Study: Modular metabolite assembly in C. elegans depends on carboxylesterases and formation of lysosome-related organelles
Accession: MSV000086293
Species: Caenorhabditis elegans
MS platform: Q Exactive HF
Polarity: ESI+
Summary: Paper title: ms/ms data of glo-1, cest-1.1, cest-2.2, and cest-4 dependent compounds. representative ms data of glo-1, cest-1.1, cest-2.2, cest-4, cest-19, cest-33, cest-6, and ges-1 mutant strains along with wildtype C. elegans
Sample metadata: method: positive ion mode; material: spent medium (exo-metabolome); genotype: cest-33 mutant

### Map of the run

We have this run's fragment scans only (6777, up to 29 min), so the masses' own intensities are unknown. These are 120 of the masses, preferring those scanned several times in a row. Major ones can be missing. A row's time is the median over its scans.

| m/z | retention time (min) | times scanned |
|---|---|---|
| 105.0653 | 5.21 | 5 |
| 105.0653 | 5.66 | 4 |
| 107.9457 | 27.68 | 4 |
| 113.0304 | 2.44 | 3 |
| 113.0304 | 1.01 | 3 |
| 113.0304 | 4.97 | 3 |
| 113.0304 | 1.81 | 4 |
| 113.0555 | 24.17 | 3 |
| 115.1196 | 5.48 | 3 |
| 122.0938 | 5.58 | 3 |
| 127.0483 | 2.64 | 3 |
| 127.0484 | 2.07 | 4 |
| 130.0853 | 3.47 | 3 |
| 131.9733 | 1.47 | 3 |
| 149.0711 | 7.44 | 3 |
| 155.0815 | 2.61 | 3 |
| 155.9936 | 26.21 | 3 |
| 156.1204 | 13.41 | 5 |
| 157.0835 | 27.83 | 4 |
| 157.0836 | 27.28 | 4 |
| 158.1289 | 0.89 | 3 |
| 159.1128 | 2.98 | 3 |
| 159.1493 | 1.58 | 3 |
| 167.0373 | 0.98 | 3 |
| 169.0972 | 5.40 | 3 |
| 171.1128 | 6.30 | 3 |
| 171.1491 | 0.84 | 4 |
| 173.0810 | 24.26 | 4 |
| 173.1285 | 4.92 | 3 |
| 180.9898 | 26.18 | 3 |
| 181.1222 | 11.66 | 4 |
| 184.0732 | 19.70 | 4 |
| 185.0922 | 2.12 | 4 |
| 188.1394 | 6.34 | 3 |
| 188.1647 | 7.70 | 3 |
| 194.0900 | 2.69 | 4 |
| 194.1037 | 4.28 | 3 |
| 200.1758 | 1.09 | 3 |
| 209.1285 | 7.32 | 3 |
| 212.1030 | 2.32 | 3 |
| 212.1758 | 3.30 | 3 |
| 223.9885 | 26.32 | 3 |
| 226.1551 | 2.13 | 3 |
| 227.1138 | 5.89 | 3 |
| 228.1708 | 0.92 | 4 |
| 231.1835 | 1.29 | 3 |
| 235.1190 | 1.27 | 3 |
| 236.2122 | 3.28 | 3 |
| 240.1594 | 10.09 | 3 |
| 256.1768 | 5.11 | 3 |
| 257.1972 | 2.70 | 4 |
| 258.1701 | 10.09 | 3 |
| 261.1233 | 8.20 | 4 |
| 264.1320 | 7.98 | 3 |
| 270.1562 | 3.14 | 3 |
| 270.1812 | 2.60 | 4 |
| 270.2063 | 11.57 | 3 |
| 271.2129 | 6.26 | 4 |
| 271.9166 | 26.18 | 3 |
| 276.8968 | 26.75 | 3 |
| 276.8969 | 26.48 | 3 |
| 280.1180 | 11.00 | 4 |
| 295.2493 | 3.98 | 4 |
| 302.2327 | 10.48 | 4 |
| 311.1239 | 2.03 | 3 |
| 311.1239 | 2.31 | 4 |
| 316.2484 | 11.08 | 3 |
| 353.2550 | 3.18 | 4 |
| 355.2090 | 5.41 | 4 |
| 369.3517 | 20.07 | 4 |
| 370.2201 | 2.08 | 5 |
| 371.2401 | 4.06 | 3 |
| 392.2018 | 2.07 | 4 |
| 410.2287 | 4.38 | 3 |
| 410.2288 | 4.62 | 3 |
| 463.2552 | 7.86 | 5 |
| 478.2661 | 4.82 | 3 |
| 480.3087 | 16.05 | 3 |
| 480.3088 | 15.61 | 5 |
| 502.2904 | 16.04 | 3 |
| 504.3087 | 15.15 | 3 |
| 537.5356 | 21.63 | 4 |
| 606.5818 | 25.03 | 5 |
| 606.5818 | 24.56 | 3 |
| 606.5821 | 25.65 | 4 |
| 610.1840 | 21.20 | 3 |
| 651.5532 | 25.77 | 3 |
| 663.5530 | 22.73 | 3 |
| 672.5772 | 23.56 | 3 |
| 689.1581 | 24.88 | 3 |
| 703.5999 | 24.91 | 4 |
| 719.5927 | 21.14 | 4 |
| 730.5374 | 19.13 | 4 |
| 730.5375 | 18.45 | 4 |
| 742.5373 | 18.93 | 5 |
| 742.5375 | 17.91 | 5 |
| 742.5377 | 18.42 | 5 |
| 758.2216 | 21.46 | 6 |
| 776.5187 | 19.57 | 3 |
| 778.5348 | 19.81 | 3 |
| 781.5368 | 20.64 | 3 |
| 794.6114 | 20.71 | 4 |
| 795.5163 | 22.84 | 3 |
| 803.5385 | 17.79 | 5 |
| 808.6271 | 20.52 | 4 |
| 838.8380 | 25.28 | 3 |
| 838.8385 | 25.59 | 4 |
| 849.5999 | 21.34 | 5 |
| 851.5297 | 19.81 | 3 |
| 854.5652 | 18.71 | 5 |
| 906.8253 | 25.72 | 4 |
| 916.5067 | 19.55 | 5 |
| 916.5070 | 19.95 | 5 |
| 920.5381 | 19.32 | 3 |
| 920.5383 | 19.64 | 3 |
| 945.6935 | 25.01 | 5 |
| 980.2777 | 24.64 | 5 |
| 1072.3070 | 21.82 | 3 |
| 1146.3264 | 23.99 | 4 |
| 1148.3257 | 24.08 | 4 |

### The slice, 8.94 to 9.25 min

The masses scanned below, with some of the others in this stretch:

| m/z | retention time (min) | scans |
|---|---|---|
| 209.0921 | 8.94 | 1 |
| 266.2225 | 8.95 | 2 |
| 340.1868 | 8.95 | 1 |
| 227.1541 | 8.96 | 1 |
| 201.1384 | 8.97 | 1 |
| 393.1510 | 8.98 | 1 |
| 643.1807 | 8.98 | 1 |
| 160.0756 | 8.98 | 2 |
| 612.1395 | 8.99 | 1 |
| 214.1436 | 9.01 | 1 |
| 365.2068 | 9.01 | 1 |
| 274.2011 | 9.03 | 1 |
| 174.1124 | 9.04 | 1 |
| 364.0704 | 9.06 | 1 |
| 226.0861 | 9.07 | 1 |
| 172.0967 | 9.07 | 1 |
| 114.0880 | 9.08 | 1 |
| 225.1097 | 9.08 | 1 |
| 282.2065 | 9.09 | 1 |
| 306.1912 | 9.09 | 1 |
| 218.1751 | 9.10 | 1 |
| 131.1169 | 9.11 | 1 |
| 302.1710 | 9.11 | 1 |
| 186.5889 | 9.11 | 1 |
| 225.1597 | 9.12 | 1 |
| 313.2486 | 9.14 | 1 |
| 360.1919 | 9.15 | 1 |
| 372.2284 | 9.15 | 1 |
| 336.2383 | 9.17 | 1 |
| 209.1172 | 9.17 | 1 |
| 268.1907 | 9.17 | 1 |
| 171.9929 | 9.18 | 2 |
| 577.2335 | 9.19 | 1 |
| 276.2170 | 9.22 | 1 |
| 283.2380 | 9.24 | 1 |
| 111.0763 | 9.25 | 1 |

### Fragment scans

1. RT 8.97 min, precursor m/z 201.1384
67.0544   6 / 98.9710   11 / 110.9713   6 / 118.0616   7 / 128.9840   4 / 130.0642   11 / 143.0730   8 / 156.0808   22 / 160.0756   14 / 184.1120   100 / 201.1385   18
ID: C13H17N2+; most likely C13H16N2 as [M+H]+. No structure assigned. Class: Indoles and derivatives.
Peak assignments:
- 67.0544: C5H7+
- 130.0642: C9H8N+ loss of C4H9N
- 156.0808: C11H10N+ loss of C2H7N
- 184.1120: C13H14N+ loss of NH3
- 201.1385: C13H17N2+ precursor
Candidates for C13H16N2 [M+H]+, with the chance of each:
- 3-piperidin-2-yl-1H-indole, c1ccc2c(C3CCCCN3)c[nH]c2c1: 6%
- 1-(1H-indol-3-yl)cyclopentan-1-amine, NC1(c2c[nH]c3ccccc23)CCCC1: 4%
- something else: 90%

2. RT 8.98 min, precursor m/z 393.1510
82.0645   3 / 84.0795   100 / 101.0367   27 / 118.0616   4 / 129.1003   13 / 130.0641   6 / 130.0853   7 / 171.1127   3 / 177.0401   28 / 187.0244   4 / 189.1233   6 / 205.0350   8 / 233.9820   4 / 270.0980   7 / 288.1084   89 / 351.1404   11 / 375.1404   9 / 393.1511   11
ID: C16H29N2O5S2+; most likely C16H28N2O5S2 as [M+H]+. No structure assigned.
Peak assignments:
- 84.0795: C5H10N+
- 130.0641: C9H8N+
- 130.0853: C6H12NO2+
- 177.0401: C7H13OS2+
- 187.0244: C8H11OS2+
- 189.1233: C8H17N2O3+
- 205.0350: C8H13O2S2+
- 270.0980: C13H20NOS2+
- 288.1084: C13H22NO2S2+
- 351.1404: C14H27N2O4S2+ loss of C2H2O
- 375.1404: C16H27N2O4S2+ loss of H2O
- 393.1511: C16H29N2O5S2+ precursor

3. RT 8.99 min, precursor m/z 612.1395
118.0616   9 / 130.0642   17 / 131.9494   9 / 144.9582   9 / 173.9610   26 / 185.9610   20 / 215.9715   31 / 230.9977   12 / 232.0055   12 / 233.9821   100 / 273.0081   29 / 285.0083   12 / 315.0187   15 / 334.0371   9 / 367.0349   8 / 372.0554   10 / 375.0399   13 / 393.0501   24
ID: Fragments with one fitting formula: 130.0642 C9H8N+.

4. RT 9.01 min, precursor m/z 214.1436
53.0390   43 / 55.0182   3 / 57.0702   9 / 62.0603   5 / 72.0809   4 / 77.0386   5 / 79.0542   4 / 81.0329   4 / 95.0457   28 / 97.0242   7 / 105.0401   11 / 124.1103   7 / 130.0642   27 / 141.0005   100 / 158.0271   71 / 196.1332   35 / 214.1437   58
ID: The ion is C11H20NO3+. Another ion of the same compound would help confirm this. Some main peaks are unassigned, so the spectrum may be mixed.

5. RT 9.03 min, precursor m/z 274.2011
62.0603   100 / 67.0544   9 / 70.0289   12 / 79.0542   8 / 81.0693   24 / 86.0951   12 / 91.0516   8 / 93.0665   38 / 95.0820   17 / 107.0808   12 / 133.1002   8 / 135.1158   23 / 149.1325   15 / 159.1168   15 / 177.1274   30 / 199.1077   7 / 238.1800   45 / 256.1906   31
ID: C14H28NO4+; most likely C14H27NO4 as [M+H]+. No structure assigned.
Peak assignments:
- 62.0603: C2H8NO+
- 67.0544: C5H7+
- 70.0289: C3H4NO+
- 79.0542: C6H7+
- 81.0693: C6H9+
- 86.0951: C5H12N+
- 133.1002: C10H13+
- 135.1158: C10H15+
- 149.1325: C11H17+
- 159.1168: C12H15+
- 177.1274: C12H17O+
- 238.1800: C14H24NO2+ loss of 2 H2O
- 256.1906: C14H26NO3+ loss of H2O

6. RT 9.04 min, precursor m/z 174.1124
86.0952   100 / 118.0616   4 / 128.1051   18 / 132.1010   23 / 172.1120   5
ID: Tentative composition C8H16NO3+. This spectrum alone may not be enough to confirm it.
Peak assignments:
- 86.0952: C5H12N+ loss of C3H4O3
- 132.1010: C6H14NO2+ loss of C2H2O
Candidates for C8H15NO3 [M+H]+, with the chance of each:
- N-acetyl-l-leucine, CC(=O)NC(CC(C)C)C(=O)O: 11%
- N-Acetyl-allo-isoleucine, CCC(C)C(NC(C)=O)C(=O)O: 4%
- something else: 85%

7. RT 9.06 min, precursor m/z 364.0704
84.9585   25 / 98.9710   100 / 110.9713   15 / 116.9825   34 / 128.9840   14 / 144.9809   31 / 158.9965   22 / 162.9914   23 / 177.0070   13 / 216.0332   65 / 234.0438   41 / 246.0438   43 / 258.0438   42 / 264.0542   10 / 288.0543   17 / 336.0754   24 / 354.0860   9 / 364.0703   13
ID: Reads as metal adduct ion.

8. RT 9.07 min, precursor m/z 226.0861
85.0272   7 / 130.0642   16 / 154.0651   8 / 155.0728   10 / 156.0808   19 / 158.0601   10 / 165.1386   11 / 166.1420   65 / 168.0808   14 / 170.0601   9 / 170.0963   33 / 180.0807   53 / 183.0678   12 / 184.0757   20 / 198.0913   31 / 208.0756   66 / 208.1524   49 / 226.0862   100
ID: The ion is C14H12NO2+.
Peak assignments:
- 85.0272: C4H5O2+
- 130.0642: C9H8N+ loss of C5H4O2
- 154.0651: C11H8N+ loss of C3H4O2
- 155.0728: C11H9N+•
- 156.0808: C11H10N+ loss of C3H2O2
- 158.0601: C10H8NO+ loss of C4H4O
- 168.0808: C12H10N+ loss of C2H2O2
- 170.0601: C11H8NO+ loss of C3H4O
- 170.0963: C12H12N+ loss of C2O2
- 180.0807: C13H10N+ loss of CH2O2
- 183.0678: C12H9NO+•
- 184.0757: C12H10NO+ loss of C2H2O
- 198.0913: C13H12NO+ loss of CO
- 208.0756: C14H10NO+ loss of H2O
- 226.0862: C14H12NO2+ precursor

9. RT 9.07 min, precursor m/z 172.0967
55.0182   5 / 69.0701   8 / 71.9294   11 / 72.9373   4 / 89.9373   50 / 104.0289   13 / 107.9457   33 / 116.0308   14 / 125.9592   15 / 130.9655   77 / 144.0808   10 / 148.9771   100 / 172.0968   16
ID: Tentative composition C8H14NO3+. Possibly formed in the source. Some main peaks are unassigned, so the spectrum may be mixed.

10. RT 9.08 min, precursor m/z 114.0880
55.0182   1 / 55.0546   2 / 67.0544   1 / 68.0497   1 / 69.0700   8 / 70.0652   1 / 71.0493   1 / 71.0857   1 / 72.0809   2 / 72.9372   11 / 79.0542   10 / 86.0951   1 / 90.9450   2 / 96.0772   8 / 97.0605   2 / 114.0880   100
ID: Losses from the precursor: NH3 to 97.0605, H2O to 96.0772.

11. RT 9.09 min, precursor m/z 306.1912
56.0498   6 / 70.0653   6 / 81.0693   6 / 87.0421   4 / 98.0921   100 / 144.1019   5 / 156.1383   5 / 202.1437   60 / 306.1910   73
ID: C14H28NO6+; most likely C14H27NO6 as [M+H]+. No structure assigned.

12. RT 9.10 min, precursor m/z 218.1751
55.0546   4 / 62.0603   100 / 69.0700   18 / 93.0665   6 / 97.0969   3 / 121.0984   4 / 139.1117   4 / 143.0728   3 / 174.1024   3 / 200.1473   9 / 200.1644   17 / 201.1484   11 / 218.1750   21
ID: C11H24NO3+; most likely C11H23NO3 as [M+H]+. No structure assigned. Class: Organonitrogen compounds.
Peak assignments:
- 55.0546: C4H7+
- 62.0603: C2H8NO+
- 69.0700: C5H9+
- 139.1117: C9H15O+
- 200.1644: C11H22NO2+ loss of H2O
- 201.1484: C11H21O3+ loss of NH3
- 218.1750: C11H24NO3+ precursor
Candidates for C11H23NO3 [M+H]+, with the chance of each:
- CCCCCCC(O)CC(=O)NCCO (in silico): 13%
- CC(O)CCCCCCC(=O)NCCO (in silico): 3%
- something else: 84%

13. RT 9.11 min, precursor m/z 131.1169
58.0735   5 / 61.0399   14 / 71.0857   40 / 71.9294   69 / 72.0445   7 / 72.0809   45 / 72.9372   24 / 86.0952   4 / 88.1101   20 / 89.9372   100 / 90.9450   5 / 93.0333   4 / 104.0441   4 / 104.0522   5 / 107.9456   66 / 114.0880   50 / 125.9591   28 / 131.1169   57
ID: Losses from the precursor: HNCO to 88.1101. Fragments with one fitting formula: 72.0809 C4H10N+, 72.0445 C3H6NO+, 71.0857 C5H11+.

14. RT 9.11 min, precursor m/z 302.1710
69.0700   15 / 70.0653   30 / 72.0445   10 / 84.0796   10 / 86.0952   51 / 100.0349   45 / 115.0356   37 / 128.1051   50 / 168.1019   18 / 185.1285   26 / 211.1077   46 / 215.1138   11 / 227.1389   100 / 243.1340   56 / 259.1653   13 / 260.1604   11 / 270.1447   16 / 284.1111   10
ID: Losses from the precursor: CH4O to 270.1447, HNCO to 259.1653, C2H5NO2 to 227.1389, C3H9NO2 to 211.1077. Fragments with one fitting formula: 72.0445 C3H6NO+, 70.0653 C4H8N+, 69.0700 C5H9+.

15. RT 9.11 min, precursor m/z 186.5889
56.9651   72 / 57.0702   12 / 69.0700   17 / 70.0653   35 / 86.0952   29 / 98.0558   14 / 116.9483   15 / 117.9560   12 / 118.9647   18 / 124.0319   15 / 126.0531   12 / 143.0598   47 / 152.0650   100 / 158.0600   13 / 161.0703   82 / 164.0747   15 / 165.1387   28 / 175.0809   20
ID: No annotation.

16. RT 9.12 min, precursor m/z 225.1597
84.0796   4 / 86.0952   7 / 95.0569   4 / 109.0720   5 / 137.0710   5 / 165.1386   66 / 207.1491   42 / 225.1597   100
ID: C12H21N2O2+; most likely C12H20N2O2 as [M+H]+. No structure assigned.
Peak assignments:
- 84.0796: C5H10N+
- 86.0952: C5H12N+
- 137.0710: C7H9N2O+ loss of C5H12O
- 165.1386: C10H17N2+ loss of C2H4O2
- 207.1491: C12H19N2O+ loss of H2O
- 225.1597: C12H21N2O2+ precursor

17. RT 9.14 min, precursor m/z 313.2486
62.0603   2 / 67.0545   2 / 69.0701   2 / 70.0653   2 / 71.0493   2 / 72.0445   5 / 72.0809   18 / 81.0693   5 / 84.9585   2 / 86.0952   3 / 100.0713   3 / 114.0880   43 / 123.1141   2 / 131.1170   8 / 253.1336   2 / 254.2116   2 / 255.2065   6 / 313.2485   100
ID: Tentative composition C17H33N2O3+.

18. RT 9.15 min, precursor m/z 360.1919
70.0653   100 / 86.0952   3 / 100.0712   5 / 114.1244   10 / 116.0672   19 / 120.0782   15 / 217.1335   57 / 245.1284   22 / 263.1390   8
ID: [M+H]+ of C19H25N3O4; a weak lead is Pro-Phe-Pro, O=C(NC(Cc1ccccc1)C(=O)N1CCCC1C(=O)O)C1CCCN1 or something close to it. Class: Polypeptides.
Peak assignments:
- 70.0653: C4H8N+
- 217.1335: C13H17N2O+
- 245.1284: C14H17N2O2+
- 263.1390: C14H19N2O3+ loss of C5H7NO
Candidates for C19H25N3O4 [M+H]+, with the chance of each:
- Pro-Phe-Pro, O=C(NC(Cc1ccccc1)C(=O)N1CCCC1C(=O)O)C1CCCN1: 44%
- Phe-Pro-Pro, NC(Cc1ccccc1)C(=O)N1CCCC1C(=O)N1CCCC1C(=O)O: 5%
- something else: 51%

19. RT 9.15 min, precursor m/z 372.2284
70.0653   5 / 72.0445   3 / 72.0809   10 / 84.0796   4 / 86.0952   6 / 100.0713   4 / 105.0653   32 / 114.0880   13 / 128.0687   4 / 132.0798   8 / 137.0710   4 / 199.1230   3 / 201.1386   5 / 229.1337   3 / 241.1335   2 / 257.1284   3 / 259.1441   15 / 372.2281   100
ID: Tentative composition C21H30N3O3+.
Peak assignments:
- 70.0653: C4H8N+
- 72.0445: C3H6NO+
- 72.0809: C4H10N+
- 84.0796: C5H10N+
- 86.0952: C5H12N+
- 105.0653: C3H9N2O2+
- 132.0798: C9H10N+
- 137.0710: C7H9N2O+
- 199.1230: C13H15N2+
- 201.1386: C13H17N2+
- 229.1337: C14H17N2O+
- 241.1335: C15H17N2O+
- 257.1284: C15H17N2O2+
- 259.1441: C15H19N2O2+
- 372.2281: C21H30N3O3+ precursor

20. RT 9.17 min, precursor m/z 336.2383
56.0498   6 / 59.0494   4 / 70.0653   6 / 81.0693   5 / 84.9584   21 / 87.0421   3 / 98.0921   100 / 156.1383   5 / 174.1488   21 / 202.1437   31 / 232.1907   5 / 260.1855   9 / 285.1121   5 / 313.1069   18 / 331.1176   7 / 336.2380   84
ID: The ion is C16H34NO6+. This scan alone may not settle the call. Some main peaks are unassigned, so the spectrum may be mixed.

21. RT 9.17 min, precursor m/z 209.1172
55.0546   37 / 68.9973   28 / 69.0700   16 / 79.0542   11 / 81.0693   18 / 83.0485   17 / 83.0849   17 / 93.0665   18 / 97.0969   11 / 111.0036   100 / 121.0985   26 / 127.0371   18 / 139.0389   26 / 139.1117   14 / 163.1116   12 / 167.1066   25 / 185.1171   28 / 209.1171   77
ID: The ion is C12H17O3+.
Peak assignments:
- 55.0546: C4H7+
- 68.9973: C3HO2+
- 69.0700: C5H9+
- 79.0542: C6H7+
- 81.0693: C6H9+
- 83.0485: C5H7O+
- 83.0849: C6H11+
- 139.0389: C7H7O3+ loss of C5H10
- 139.1117: C9H15O+ loss of C3H2O2
- 163.1116: C11H15O+ loss of CH2O2
- 167.1066: C10H15O2+ loss of C2H2O
- 209.1171: C12H17O3+ precursor

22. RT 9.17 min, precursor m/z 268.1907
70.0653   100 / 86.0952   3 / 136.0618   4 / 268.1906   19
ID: C15H26NO3+; most likely C15H25NO3 as [M+H]+. No structure assigned.
Peak assignments:
- 70.0653: C4H8N+
- 268.1906: C15H26NO3+ precursor

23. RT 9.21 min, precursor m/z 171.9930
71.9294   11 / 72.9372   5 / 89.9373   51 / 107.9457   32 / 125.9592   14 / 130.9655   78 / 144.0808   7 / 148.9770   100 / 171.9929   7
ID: Reads as inorganic or metal-containing ion.

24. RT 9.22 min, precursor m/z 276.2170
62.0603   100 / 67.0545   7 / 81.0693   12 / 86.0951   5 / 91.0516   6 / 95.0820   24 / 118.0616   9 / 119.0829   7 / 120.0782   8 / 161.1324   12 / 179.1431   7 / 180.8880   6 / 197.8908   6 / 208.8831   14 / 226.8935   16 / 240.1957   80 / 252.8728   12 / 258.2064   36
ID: C14H30NO4+; most likely C14H29NO4 as [M+H]+. No structure assigned.
Peak assignments:
- 62.0603: C2H8NO+
- 67.0545: C5H7+
- 81.0693: C6H9+
- 86.0951: C5H12N+
- 161.1324: C12H17+
- 179.1431: C12H19O+
- 240.1957: C14H26NO2+ loss of 2 H2O
- 258.2064: C14H28NO3+ loss of H2O

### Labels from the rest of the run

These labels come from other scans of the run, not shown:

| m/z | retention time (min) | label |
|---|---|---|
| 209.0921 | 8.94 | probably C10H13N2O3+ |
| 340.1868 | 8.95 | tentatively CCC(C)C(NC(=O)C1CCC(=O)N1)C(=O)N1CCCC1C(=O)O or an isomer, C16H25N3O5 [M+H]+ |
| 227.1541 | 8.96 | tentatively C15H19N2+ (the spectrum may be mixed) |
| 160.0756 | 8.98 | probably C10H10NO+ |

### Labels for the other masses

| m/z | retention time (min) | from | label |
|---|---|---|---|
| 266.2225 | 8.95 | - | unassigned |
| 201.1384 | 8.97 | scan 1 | probably C13H16N2 [M+H]+ |
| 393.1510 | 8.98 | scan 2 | probably C16H28N2O5S2 [M+H]+ |
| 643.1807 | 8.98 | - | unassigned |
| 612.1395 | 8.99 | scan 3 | unassigned |
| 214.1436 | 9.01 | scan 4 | probably C11H20NO3+ (the spectrum may be mixed) |
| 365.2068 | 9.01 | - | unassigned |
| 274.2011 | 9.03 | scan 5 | probably C14H27NO4 [M+H]+ |
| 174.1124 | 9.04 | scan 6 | tentatively C8H16NO3+ |
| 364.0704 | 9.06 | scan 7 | probably a metal adduct ion |
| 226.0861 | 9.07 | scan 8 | C14H12NO2+ |
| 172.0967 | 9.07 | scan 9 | tentatively C8H14NO3+ (the spectrum may be mixed) |
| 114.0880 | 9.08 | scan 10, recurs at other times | unassigned (perhaps background, or a peak's tail) |
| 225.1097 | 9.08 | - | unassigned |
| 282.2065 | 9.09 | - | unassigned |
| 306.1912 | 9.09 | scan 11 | probably C14H27NO6 [M+H]+ |
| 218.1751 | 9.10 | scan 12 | probably C11H23NO3 [M+H]+ |
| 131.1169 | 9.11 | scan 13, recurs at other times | unassigned (perhaps background, or a peak's tail) |
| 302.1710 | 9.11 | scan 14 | unassigned |
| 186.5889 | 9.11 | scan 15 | unassigned |
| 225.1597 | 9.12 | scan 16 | probably C12H20N2O2 [M+H]+ |
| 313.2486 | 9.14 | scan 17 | tentatively C17H33N2O3+ |
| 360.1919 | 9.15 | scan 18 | tentatively Pro-Phe-Pro or an isomer, C19H25N3O4 [M+H]+ |
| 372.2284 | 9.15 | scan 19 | tentatively C21H30N3O3+ |
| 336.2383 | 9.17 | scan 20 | probably C16H34NO6+ (the spectrum may be mixed) |
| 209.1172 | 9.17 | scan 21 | C12H17O3+ |
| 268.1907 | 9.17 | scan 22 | probably C15H25NO3 [M+H]+ |
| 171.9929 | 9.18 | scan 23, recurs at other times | probably an inorganic or metal-containing ion (perhaps background, or a peak's tail) |
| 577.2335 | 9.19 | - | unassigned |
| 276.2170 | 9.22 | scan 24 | probably C14H29NO4 [M+H]+ |
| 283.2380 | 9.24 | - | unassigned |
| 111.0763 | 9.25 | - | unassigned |